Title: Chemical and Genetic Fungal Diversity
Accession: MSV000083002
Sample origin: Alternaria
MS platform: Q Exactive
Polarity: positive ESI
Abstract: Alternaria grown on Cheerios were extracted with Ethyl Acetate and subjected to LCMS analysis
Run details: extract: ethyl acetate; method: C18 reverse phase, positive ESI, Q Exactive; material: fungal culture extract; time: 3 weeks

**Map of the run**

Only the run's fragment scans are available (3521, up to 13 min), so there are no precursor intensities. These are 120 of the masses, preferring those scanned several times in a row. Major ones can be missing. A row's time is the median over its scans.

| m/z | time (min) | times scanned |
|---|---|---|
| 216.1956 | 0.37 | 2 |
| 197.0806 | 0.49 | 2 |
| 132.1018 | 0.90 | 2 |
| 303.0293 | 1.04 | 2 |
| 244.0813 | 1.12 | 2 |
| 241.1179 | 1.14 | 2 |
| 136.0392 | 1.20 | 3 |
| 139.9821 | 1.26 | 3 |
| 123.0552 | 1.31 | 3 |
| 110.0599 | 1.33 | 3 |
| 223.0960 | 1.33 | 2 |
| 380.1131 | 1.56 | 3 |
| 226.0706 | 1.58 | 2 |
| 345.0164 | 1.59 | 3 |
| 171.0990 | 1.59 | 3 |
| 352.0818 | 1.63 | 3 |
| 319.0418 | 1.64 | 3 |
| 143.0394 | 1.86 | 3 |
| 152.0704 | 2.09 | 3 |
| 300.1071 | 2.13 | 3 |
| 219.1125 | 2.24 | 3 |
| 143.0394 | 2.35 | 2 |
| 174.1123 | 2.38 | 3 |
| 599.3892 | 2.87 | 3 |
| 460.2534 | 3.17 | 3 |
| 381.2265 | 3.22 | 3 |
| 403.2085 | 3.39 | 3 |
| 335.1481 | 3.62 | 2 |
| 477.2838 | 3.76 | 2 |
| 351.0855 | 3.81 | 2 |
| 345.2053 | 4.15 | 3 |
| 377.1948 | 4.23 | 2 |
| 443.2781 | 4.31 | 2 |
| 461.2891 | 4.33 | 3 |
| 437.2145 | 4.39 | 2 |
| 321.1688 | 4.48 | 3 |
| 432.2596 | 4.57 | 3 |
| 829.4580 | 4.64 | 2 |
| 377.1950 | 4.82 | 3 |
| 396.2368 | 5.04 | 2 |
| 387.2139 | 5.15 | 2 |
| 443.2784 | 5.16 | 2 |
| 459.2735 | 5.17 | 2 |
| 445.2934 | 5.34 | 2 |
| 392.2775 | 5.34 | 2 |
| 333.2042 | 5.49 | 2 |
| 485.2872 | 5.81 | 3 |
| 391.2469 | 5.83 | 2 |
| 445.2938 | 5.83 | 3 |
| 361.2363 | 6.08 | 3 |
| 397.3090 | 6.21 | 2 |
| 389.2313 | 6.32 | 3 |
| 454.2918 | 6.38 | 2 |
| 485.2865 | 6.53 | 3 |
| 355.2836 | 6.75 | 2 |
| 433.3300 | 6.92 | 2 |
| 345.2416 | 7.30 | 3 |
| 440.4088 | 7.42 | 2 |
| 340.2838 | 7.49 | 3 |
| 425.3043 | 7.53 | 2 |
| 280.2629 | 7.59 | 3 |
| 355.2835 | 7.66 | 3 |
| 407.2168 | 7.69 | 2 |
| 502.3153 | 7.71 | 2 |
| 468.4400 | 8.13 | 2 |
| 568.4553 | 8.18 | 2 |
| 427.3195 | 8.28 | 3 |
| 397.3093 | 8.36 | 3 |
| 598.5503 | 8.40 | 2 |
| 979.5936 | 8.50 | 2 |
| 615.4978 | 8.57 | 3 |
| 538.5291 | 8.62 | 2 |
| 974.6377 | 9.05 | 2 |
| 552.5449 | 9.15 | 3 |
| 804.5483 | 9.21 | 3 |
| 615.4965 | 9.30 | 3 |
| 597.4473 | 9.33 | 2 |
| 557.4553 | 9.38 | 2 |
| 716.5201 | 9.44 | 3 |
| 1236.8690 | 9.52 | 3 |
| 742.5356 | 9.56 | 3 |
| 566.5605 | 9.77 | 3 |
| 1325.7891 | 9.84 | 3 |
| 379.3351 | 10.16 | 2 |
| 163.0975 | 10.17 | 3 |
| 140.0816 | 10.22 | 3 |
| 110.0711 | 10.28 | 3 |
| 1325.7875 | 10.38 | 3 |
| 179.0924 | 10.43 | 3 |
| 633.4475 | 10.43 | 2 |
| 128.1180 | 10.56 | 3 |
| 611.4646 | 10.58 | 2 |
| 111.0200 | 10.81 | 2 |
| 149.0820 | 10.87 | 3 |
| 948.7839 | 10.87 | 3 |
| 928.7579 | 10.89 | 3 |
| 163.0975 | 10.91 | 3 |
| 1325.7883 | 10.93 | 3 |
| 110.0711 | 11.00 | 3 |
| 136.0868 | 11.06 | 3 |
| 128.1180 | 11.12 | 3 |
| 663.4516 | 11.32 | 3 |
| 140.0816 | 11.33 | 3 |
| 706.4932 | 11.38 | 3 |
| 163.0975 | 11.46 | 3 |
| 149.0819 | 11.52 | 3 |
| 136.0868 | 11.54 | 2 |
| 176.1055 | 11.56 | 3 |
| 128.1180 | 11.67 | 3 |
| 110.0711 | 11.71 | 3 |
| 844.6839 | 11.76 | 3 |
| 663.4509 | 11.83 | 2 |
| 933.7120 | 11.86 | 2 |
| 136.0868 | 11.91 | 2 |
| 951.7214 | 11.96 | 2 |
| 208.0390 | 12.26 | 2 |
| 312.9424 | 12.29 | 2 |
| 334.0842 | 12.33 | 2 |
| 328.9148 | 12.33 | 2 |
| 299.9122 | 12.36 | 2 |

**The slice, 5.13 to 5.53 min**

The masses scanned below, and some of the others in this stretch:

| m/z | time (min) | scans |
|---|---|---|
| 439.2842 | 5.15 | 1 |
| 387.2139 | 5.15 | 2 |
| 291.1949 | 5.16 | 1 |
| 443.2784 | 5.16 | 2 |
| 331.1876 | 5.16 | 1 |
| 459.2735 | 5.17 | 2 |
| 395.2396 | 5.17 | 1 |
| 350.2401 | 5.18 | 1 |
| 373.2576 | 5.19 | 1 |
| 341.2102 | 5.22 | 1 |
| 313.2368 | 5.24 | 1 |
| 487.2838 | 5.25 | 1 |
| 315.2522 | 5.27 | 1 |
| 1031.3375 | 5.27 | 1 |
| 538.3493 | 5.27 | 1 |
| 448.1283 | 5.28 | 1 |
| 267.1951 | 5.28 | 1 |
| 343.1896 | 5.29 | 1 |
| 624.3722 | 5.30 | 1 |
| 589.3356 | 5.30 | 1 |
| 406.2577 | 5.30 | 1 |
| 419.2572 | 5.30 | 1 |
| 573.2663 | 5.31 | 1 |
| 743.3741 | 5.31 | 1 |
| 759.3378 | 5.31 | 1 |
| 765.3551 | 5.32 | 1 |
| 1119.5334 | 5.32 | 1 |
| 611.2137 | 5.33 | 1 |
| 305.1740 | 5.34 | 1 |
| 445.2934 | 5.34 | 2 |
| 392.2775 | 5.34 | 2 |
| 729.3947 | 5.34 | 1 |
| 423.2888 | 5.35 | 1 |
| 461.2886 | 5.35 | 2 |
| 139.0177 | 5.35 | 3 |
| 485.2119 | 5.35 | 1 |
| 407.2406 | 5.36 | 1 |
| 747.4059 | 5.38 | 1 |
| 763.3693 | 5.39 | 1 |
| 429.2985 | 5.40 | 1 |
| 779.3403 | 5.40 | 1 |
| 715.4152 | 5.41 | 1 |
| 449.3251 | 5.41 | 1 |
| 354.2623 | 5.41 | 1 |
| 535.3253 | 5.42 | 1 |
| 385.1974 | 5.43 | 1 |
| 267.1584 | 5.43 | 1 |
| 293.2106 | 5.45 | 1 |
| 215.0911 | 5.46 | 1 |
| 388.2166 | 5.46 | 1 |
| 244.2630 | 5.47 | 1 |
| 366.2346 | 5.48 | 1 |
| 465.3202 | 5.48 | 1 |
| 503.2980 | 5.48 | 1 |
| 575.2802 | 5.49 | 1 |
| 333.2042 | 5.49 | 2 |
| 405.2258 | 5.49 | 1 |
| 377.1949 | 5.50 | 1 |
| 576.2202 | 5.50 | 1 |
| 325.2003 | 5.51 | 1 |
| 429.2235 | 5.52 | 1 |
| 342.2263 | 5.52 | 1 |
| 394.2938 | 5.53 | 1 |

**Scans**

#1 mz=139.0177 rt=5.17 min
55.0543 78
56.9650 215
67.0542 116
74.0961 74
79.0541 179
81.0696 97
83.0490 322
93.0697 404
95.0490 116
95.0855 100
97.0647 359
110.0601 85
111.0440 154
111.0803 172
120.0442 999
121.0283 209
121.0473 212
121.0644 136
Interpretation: Probably not a sample metabolite as such: calcium adduct ion, CaC4H7N2O+. A better scan would help confirm this. (p = 0.77)

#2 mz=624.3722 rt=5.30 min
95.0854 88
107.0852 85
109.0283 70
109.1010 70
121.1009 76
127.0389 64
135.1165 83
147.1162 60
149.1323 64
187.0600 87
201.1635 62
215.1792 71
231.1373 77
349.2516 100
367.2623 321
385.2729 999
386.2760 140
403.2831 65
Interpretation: By mass alone: 149.1323 C11H17+, 147.1162 C11H15+, 135.1165 C10H15+, 127.0389 C6H7O3+, 109.1010 C8H13+, 109.0283 C6H5O2+, 107.0852 C8H11+, 95.0854 C7H11+.

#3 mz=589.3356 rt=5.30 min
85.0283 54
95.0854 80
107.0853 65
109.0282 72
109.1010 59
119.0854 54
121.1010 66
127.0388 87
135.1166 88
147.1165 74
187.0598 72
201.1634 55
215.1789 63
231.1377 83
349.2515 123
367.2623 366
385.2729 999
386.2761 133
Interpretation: Ion C33H49O9+, likely [M+H]+ of C33H48O9; structure open. (p = 0.91).
Peak formulas, by exact mass: 385.2729 C25H37O3+; 367.2623 C25H35O2+; 349.2515 C25H33O+; 231.1377 C15H19O2+; 215.1789 C16H23+; 201.1634 C15H21+; 187.0598 C8H11O5+; 147.1165 C11H15+; 135.1166 C10H15+; 127.0388 C6H7O3+; 119.0854 C9H11+; 109.1010 C8H13+; 109.0282 C6H5O2+; 107.0853 C8H11+; 95.0854 C7H11+; 85.0283 C4H5O2+

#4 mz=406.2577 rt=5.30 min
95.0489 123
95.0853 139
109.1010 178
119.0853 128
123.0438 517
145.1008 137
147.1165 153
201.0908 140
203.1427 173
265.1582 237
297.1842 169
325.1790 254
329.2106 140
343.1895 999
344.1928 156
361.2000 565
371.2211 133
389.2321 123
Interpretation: The ion is C23H36NO5+. (p = 0.99).
Peak formulas, by exact mass: 389.2321 C23H33O5+; 371.2211 C23H31O4+; 361.2000 C21H29O5+; 343.1895 C21H27O4+; 329.2106 C21H29O3+; 325.1790 C21H25O3+; 297.1842 C20H25O2+; 203.1427 C14H19O+; 201.0908 C13H13O2+; 147.1165 C11H15+; 145.1008 C11H13+; 123.0438 C7H7O2+; 119.0853 C9H11+; 109.1010 C8H13+; 95.0853 C7H11+; 95.0489 C6H7O+

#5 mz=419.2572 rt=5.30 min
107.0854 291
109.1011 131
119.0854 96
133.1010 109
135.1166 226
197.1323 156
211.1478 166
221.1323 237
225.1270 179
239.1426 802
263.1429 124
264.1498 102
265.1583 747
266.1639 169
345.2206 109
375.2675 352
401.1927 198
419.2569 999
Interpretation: Best ion formula, uncertain: C28H35O3+. (p = 0.88).
Peak formulas, by exact mass: 419.2569 C28H35O3+ (precursor); 375.2675 C27H35O+; 345.2206 C25H29O+; 265.1583 C19H21O+; 264.1498 C19H20O+•; 263.1429 C19H19O+; 239.1426 C17H19O+; 225.1270 C16H17O+; 221.1323 C17H17+; 211.1478 C16H19+; 197.1323 C15H17+; 135.1166 C10H15+; 133.1010 C10H13+; 119.0854 C9H11+; 109.1011 C8H13+; 107.0854 C8H11+

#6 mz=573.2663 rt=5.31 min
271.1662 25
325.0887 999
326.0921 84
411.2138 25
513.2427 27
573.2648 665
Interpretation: Ion C29H42NaO10+, likely [M+Na]+ of C29H42O10; structure open. (p = 0.98). Class: Prenol lipids.
Candidates for C29H42O10 [M+Na]+, with the chance of each: 0.20 CC(=O)OCC(C)=CCCC(C)C1=CCC2(C)OC3=C(CC12)C(=O)C(OC1OC(CO)C(O)C(O)C1O)CC3 (in silico); 0.80 not listed
Peak formulas, by exact mass: 573.2648 C29H42NaO10+ (precursor); 325.0887 C13H18NaO8+

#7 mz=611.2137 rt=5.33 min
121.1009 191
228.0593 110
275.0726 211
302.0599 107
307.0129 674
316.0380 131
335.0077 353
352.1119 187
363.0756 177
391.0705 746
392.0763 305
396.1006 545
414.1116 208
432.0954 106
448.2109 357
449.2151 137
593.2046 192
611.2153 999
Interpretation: Losses from the precursor: H2O to 593.2046.

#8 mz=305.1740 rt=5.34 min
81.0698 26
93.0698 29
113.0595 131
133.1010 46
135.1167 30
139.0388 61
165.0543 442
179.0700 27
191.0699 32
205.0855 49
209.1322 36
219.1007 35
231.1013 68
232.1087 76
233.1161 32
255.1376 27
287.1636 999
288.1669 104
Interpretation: The ion is C18H25O4+. (p = 1.00).
Peak formulas, by exact mass: 287.1636 C18H23O3+; 231.1013 C14H15O3+; 205.0855 C12H13O3+; 165.0543 C9H9O3+; 139.0388 C7H7O3+; 133.1010 C10H13+; 113.0595 C6H9O2+

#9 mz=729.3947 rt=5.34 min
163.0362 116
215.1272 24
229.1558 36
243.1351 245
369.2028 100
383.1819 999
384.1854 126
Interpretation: Best ion formula, uncertain: C42H58NaO9+. This ion alone may not settle the call. (p = 0.67).
Peak formulas, by exact mass: 383.1819 C21H28NaO5+; 369.2028 C21H30NaO4+; 243.1351 C14H20NaO2+; 163.0362 C7H8NaO3+

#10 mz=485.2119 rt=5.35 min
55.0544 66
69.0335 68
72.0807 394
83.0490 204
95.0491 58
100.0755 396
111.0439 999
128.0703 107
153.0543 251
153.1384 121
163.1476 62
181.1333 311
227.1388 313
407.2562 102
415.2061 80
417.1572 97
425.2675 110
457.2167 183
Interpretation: Losses from the precursor: CO to 457.2167. Formula candidates: C22H33N2O10+ 0.67. Assuming C22H33N2O10+: assigned ions: 457.2167 C21H33N2O9+, 415.2061 C19H31N2O8+, 227.1388 C11H19N2O3+, 181.1333 C10H17N2O+, 163.1476 C12H19+, 153.1384 C9H17N2+, 153.0543 C8H9O3+, 128.0703 C6H10NO2+, 111.0439 C6H7O2+, 100.0755 C5H10NO+, 95.0491 C6H7O+, 83.0490 C5H7O+, 72.0807 C4H10N+, 69.0335 C4H5O+, 55.0544 C4H7+.

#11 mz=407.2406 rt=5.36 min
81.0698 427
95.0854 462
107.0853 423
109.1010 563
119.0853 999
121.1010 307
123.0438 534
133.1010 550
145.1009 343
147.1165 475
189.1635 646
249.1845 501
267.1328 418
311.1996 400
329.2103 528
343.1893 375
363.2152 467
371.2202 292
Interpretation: Ion C23H35O6+, likely [M+H]+ of C23H34O6; structure open. (p = 0.90).
Peak formulas, by exact mass: 371.2202 C23H31O4+; 363.2152 C21H31O5+; 343.1893 C21H27O4+; 329.2103 C21H29O3+; 311.1996 C21H27O2+; 249.1845 C16H25O2+; 189.1635 C14H21+; 147.1165 C11H15+; 145.1009 C11H13+; 133.1010 C10H13+; 123.0438 C7H7O2+; 119.0853 C9H11+; 109.1010 C8H13+; 107.0853 C8H11+; 95.0854 C7H11+; 81.0698 C6H9+

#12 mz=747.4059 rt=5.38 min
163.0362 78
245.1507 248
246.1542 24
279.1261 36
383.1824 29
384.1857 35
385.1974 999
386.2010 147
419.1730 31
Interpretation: The ion is C42H60NaO10+. (p = 0.97).
Peak formulas, by exact mass: 385.1974 C21H30NaO5+; 245.1507 C14H22NaO2+; 163.0362 C7H8NaO3+

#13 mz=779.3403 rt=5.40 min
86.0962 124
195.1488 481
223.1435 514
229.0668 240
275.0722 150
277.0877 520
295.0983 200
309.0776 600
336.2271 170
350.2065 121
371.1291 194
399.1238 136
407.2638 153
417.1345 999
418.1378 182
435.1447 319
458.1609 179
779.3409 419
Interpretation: By mass alone: 86.0962 C5H12N+.

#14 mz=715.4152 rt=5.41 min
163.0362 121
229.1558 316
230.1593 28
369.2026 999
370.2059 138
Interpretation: Best ion formula, uncertain: C42H60NaO8+. (p = 0.69).
Peak formulas, by exact mass: 369.2026 C21H30NaO4+; 229.1558 C14H22NaO+; 163.0362 C7H8NaO3+

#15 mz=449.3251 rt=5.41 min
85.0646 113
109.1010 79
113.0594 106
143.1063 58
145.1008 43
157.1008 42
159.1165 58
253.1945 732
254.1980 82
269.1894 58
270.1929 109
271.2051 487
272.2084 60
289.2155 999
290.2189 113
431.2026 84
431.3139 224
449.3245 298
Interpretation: The ion is C27H45O5+. (p = 1.00).
Peak formulas, by exact mass: 449.3245 C27H45O5+ (precursor); 431.3139 C27H43O4+; 289.2155 C19H29O2+; 271.2051 C19H27O+; 159.1165 C12H15+; 157.1008 C12H13+; 145.1008 C11H13+; 143.1063 C8H15O2+; 113.0594 C6H9O2+; 109.1010 C8H13+; 85.0646 C5H9O+

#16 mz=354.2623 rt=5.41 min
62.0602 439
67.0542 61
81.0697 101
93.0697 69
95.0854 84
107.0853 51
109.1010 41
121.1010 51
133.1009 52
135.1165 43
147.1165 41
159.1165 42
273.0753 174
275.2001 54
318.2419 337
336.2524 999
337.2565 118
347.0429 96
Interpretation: Ion C20H36NO4+, likely [M+H]+ of C20H35NO4; structure open. (p = 0.80).
Peak formulas, by exact mass: 336.2524 C20H34NO3+; 318.2419 C20H32NO2+; 275.2001 C18H27O2+; 159.1165 C12H15+; 147.1165 C11H15+; 135.1165 C10H15+; 133.1009 C10H13+; 109.1010 C8H13+; 107.0853 C8H11+; 95.0854 C7H11+; 93.0697 C7H9+; 81.0697 C6H9+; 67.0542 C5H7+; 62.0602 C2H8NO+

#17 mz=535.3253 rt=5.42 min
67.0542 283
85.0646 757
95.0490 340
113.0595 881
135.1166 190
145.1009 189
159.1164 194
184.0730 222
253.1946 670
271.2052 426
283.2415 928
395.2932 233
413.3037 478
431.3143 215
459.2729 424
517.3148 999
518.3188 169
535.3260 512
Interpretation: The ion is C30H47O8+. (p = 0.99). Class: Steroids and steroid derivatives.
Peak formulas, by exact mass: 535.3260 C30H47O8+ (precursor); 517.3148 C30H45O7+; 459.2729 C27H39O6+; 431.3143 C27H43O4+; 413.3037 C27H41O3+; 395.2932 C27H39O2+; 283.2415 C21H31+; 271.2052 C19H27O+; 253.1946 C19H25+; 159.1164 C12H15+; 145.1009 C11H13+; 135.1166 C10H15+; 113.0595 C6H9O2+; 95.0490 C6H7O+; 85.0646 C5H9O+; 67.0542 C5H7+

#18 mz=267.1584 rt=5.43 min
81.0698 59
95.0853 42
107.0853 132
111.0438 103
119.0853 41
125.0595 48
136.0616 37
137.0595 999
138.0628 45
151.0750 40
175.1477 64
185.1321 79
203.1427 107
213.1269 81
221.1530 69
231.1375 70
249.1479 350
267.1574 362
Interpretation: The ion is C15H23O4+. (p = 1.00).
Peak formulas, by exact mass: 267.1574 C15H23O4+ (precursor); 249.1479 C15H21O3+; 231.1375 C15H19O2+; 221.1530 C14H21O2+; 213.1269 C15H17O+; 203.1427 C14H19O+; 185.1321 C14H17+; 175.1477 C13H19+; 151.0750 C9H11O2+; 137.0595 C8H9O2+; 125.0595 C7H9O2+; 119.0853 C9H11+; 111.0438 C6H7O2+; 107.0853 C8H11+; 95.0853 C7H11+; 81.0698 C6H9+

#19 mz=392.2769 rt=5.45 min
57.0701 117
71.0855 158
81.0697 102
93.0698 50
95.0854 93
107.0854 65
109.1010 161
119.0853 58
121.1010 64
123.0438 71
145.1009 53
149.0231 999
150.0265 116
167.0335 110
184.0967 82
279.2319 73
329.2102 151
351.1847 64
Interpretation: Best ion formula, uncertain: C23H38NO4+. (p = 0.56).
Peak formulas, by exact mass: 329.2102 C21H29O3+; 279.2319 C18H31O2+; 184.0967 C9H14NO3+; 167.0335 C8H7O4+; 149.0231 C8H5O3+; 145.1009 C11H13+; 123.0438 C7H7O2+; 119.0853 C9H11+; 109.1010 C8H13+; 107.0854 C8H11+; 95.0854 C7H11+; 93.0698 C7H9+; 81.0697 C6H9+; 71.0855 C5H11+; 57.0701 C4H9+

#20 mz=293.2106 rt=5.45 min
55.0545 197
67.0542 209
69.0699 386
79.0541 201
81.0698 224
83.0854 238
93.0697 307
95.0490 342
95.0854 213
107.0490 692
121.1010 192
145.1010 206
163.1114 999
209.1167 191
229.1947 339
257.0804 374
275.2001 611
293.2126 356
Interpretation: The ion is C18H29O3+. (p = 1.00). Class: Fatty Acyls.
Peak formulas, by exact mass: 293.2126 C18H29O3+ (precursor); 275.2001 C18H27O2+; 229.1947 C17H25+; 209.1167 C12H17O3+; 163.1114 C11H15O+; 145.1010 C11H13+; 107.0490 C7H7O+; 95.0854 C7H11+; 95.0490 C6H7O+; 93.0697 C7H9+; 83.0854 C6H11+; 81.0698 C6H9+; 79.0541 C6H7+; 69.0699 C5H9+; 67.0542 C5H7+; 55.0545 C4H7+

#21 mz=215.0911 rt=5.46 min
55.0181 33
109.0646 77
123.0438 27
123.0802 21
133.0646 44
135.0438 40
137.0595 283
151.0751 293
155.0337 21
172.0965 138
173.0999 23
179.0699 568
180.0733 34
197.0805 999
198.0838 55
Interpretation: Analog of Divaric acid (CCCc1cc(O)cc(O)c1C(=O)O); mass difference +18.0106, +H2O. That gives C10H15O5+. The formula is firmer than the structure.
Peak formulas, by exact mass: 197.0805 C10H13O4+; 179.0699 C10H11O3+; 151.0751 C9H11O2+; 133.0646 C9H9O+; 123.0802 C8H11O+; 123.0438 C7H7O2+; 109.0646 C7H9O+

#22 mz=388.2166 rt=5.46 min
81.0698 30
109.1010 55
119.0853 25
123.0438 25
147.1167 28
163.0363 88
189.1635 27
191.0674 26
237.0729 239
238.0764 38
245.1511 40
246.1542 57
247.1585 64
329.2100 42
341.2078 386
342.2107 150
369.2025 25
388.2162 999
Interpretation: By mass alone: 147.1167 C11H15+, 123.0438 C7H7O2+, 119.0853 C9H11+, 109.1010 C8H13+, 81.0698 C6H9+.

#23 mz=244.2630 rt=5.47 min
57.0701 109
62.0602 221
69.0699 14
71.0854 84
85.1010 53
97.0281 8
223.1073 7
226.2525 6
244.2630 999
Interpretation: Ion C15H34NO+, likely [M+H]+ of C15H33NO; structure open. (p = 0.99).
Candidates for C15H33NO [M+H]+, with the chance of each: 0.16 2-(tridecan-2-ylamino)ethanol, CCCCCCCCCCCC(C)NCCO; 0.84 not listed
Peak formulas, by exact mass: 244.2630 C15H34NO+ (precursor); 85.1010 C6H13+; 71.0854 C5H11+; 69.0699 C5H9+; 62.0602 C2H8NO+; 57.0701 C4H9+

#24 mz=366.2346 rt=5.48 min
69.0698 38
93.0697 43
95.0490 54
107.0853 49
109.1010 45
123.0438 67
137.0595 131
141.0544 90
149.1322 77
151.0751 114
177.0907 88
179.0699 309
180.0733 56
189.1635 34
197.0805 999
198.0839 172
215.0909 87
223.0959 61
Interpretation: Ion C21H33O5+, likely [M+H]+ of C21H32O5; structure open. The selected precursor is its M+1 isotope peak. (p = 0.87)

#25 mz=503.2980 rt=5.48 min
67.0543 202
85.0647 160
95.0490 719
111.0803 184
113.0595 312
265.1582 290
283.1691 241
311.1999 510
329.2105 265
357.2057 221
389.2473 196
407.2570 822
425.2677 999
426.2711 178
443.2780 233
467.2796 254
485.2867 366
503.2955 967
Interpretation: Losses from the precursor: H2O to 485.2867, C2H4O2 to 443.2780. Formula candidates: C29H43O7+ 0.74. Assuming C29H43O7+: assigned product ions: 467.2796 C29H39O5+, 443.2780 C27H39O5+, 425.2677 C27H37O4+, 407.2570 C27H35O3+, 389.2473 C27H33O2+, 357.2057 C22H29O4+, 329.2105 C21H29O3+, 311.1999 C21H27O2+, 283.1691 C19H23O2+, 265.1582 C19H21O+, 113.0595 C6H9O2+, 111.0803 C7H11O+, 95.0490 C6H7O+, 85.0647 C5H9O+, 67.0543 C5H7+.

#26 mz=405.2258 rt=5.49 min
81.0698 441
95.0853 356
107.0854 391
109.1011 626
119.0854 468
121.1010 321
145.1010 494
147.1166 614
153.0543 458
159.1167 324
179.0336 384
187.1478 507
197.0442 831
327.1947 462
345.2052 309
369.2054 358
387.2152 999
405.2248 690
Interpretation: The ion is C23H33O6+. (p = 0.94).
Peak formulas, by exact mass: 405.2248 C23H33O6+ (precursor); 387.2152 C23H31O5+; 369.2054 C23H29O4+; 345.2052 C21H29O4+; 327.1947 C21H27O3+; 197.0442 C9H9O5+; 187.1478 C14H19+; 179.0336 C9H7O4+; 159.1167 C12H15+; 153.0543 C8H9O3+; 147.1166 C11H15+; 145.1010 C11H13+; 119.0854 C9H11+; 109.1011 C8H13+; 107.0854 C8H11+; 95.0853 C7H11+; 81.0698 C6H9+

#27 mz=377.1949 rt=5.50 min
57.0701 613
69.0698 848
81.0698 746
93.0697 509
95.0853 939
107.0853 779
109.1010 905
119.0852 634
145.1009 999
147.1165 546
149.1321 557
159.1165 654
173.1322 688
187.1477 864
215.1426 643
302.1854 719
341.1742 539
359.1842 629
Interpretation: The ion is C21H29O6+. (p = 0.99).
Peak formulas, by exact mass: 359.1842 C21H27O5+; 341.1742 C21H25O4+; 215.1426 C15H19O+; 187.1477 C14H19+; 173.1322 C13H17+; 159.1165 C12H15+; 149.1321 C11H17+; 147.1165 C11H15+; 145.1009 C11H13+; 119.0852 C9H11+; 109.1010 C8H13+; 107.0853 C8H11+; 95.0853 C7H11+; 93.0697 C7H9+; 81.0698 C6H9+; 69.0698 C5H9+; 57.0701 C4H9+

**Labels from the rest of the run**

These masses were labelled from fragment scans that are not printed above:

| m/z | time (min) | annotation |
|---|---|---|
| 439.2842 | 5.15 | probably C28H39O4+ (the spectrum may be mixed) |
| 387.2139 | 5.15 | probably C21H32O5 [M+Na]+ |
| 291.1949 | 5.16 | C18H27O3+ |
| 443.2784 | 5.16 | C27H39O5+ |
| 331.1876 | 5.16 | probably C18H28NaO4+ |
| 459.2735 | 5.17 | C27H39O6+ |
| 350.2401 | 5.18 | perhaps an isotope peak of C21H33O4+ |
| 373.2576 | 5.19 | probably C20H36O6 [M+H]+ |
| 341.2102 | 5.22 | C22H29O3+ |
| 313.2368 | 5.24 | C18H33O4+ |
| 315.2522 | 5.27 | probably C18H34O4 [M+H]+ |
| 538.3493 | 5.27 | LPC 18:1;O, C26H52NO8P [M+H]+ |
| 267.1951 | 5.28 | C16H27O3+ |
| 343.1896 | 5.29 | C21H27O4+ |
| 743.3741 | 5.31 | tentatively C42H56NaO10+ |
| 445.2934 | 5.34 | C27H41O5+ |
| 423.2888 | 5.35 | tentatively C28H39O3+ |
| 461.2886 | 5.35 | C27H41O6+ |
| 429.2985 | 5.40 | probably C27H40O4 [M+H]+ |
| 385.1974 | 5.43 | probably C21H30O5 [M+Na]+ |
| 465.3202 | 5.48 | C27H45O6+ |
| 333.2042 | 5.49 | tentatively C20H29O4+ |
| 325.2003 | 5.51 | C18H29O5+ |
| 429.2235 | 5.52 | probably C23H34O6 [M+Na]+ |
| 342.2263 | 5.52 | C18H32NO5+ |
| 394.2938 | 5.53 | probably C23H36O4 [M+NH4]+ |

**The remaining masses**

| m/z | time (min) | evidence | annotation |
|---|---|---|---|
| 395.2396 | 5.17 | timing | probably [M+Na]+ of the molecule that gives 373.2576 (C20H36O6) |
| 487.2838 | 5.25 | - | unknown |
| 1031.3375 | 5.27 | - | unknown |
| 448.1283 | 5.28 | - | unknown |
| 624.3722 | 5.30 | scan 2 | unknown |
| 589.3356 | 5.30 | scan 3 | probably C33H48O9 [M+H]+ |
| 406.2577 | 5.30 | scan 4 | C23H36NO5+ |
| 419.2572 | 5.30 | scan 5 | tentatively C28H35O3+ |
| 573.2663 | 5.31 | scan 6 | probably C29H42O10 [M+Na]+ |
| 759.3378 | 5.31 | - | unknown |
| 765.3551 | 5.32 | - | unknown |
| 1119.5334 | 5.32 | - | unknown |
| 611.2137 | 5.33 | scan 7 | unknown |
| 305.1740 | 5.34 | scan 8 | C18H25O4+ |
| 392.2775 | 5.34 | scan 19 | tentatively C23H38NO4+ |
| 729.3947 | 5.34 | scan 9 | tentatively C42H58NaO9+ |
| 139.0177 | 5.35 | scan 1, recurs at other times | probably a calcium adduct ion (perhaps background, or a peak's tail) |
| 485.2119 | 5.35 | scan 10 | unknown |
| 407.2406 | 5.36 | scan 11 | probably C23H34O6 [M+H]+ |
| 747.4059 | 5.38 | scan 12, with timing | probably [2M+Na]+ of the molecule that gives 385.1974 (C21H30O5) |
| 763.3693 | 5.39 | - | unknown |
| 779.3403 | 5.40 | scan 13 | unknown |
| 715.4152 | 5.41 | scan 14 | tentatively C42H60NaO8+ |
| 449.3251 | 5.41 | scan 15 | C27H45O5+ |
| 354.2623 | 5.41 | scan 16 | probably C20H35NO4 [M+H]+ |
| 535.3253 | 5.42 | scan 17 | C30H47O8+ |
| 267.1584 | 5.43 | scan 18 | C15H23O4+ |
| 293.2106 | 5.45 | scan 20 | C18H29O3+ |
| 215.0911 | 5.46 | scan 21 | C10H15O5+ |
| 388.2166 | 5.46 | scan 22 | unknown |
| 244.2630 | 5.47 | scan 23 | probably C15H33NO [M+H]+ |
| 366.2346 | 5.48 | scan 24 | perhaps an isotope peak of C21H33O5+ |
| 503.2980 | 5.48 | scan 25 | unknown |
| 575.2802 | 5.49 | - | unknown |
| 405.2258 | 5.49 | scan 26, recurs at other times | C23H33O6+ (perhaps background, or a peak's tail) |
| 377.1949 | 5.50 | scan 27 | C21H29O6+ |
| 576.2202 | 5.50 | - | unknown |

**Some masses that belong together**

- At 5.19 min, 2 masses probably come from one molecule, C20H36O6: 373.2576 [M+H]+ and 395.2396 [M+Na]+.
- At 5.43 min, 2 masses probably come from one molecule, C21H30O5: 385.1974 [M+Na]+ and 747.4059 [2M+Na]+.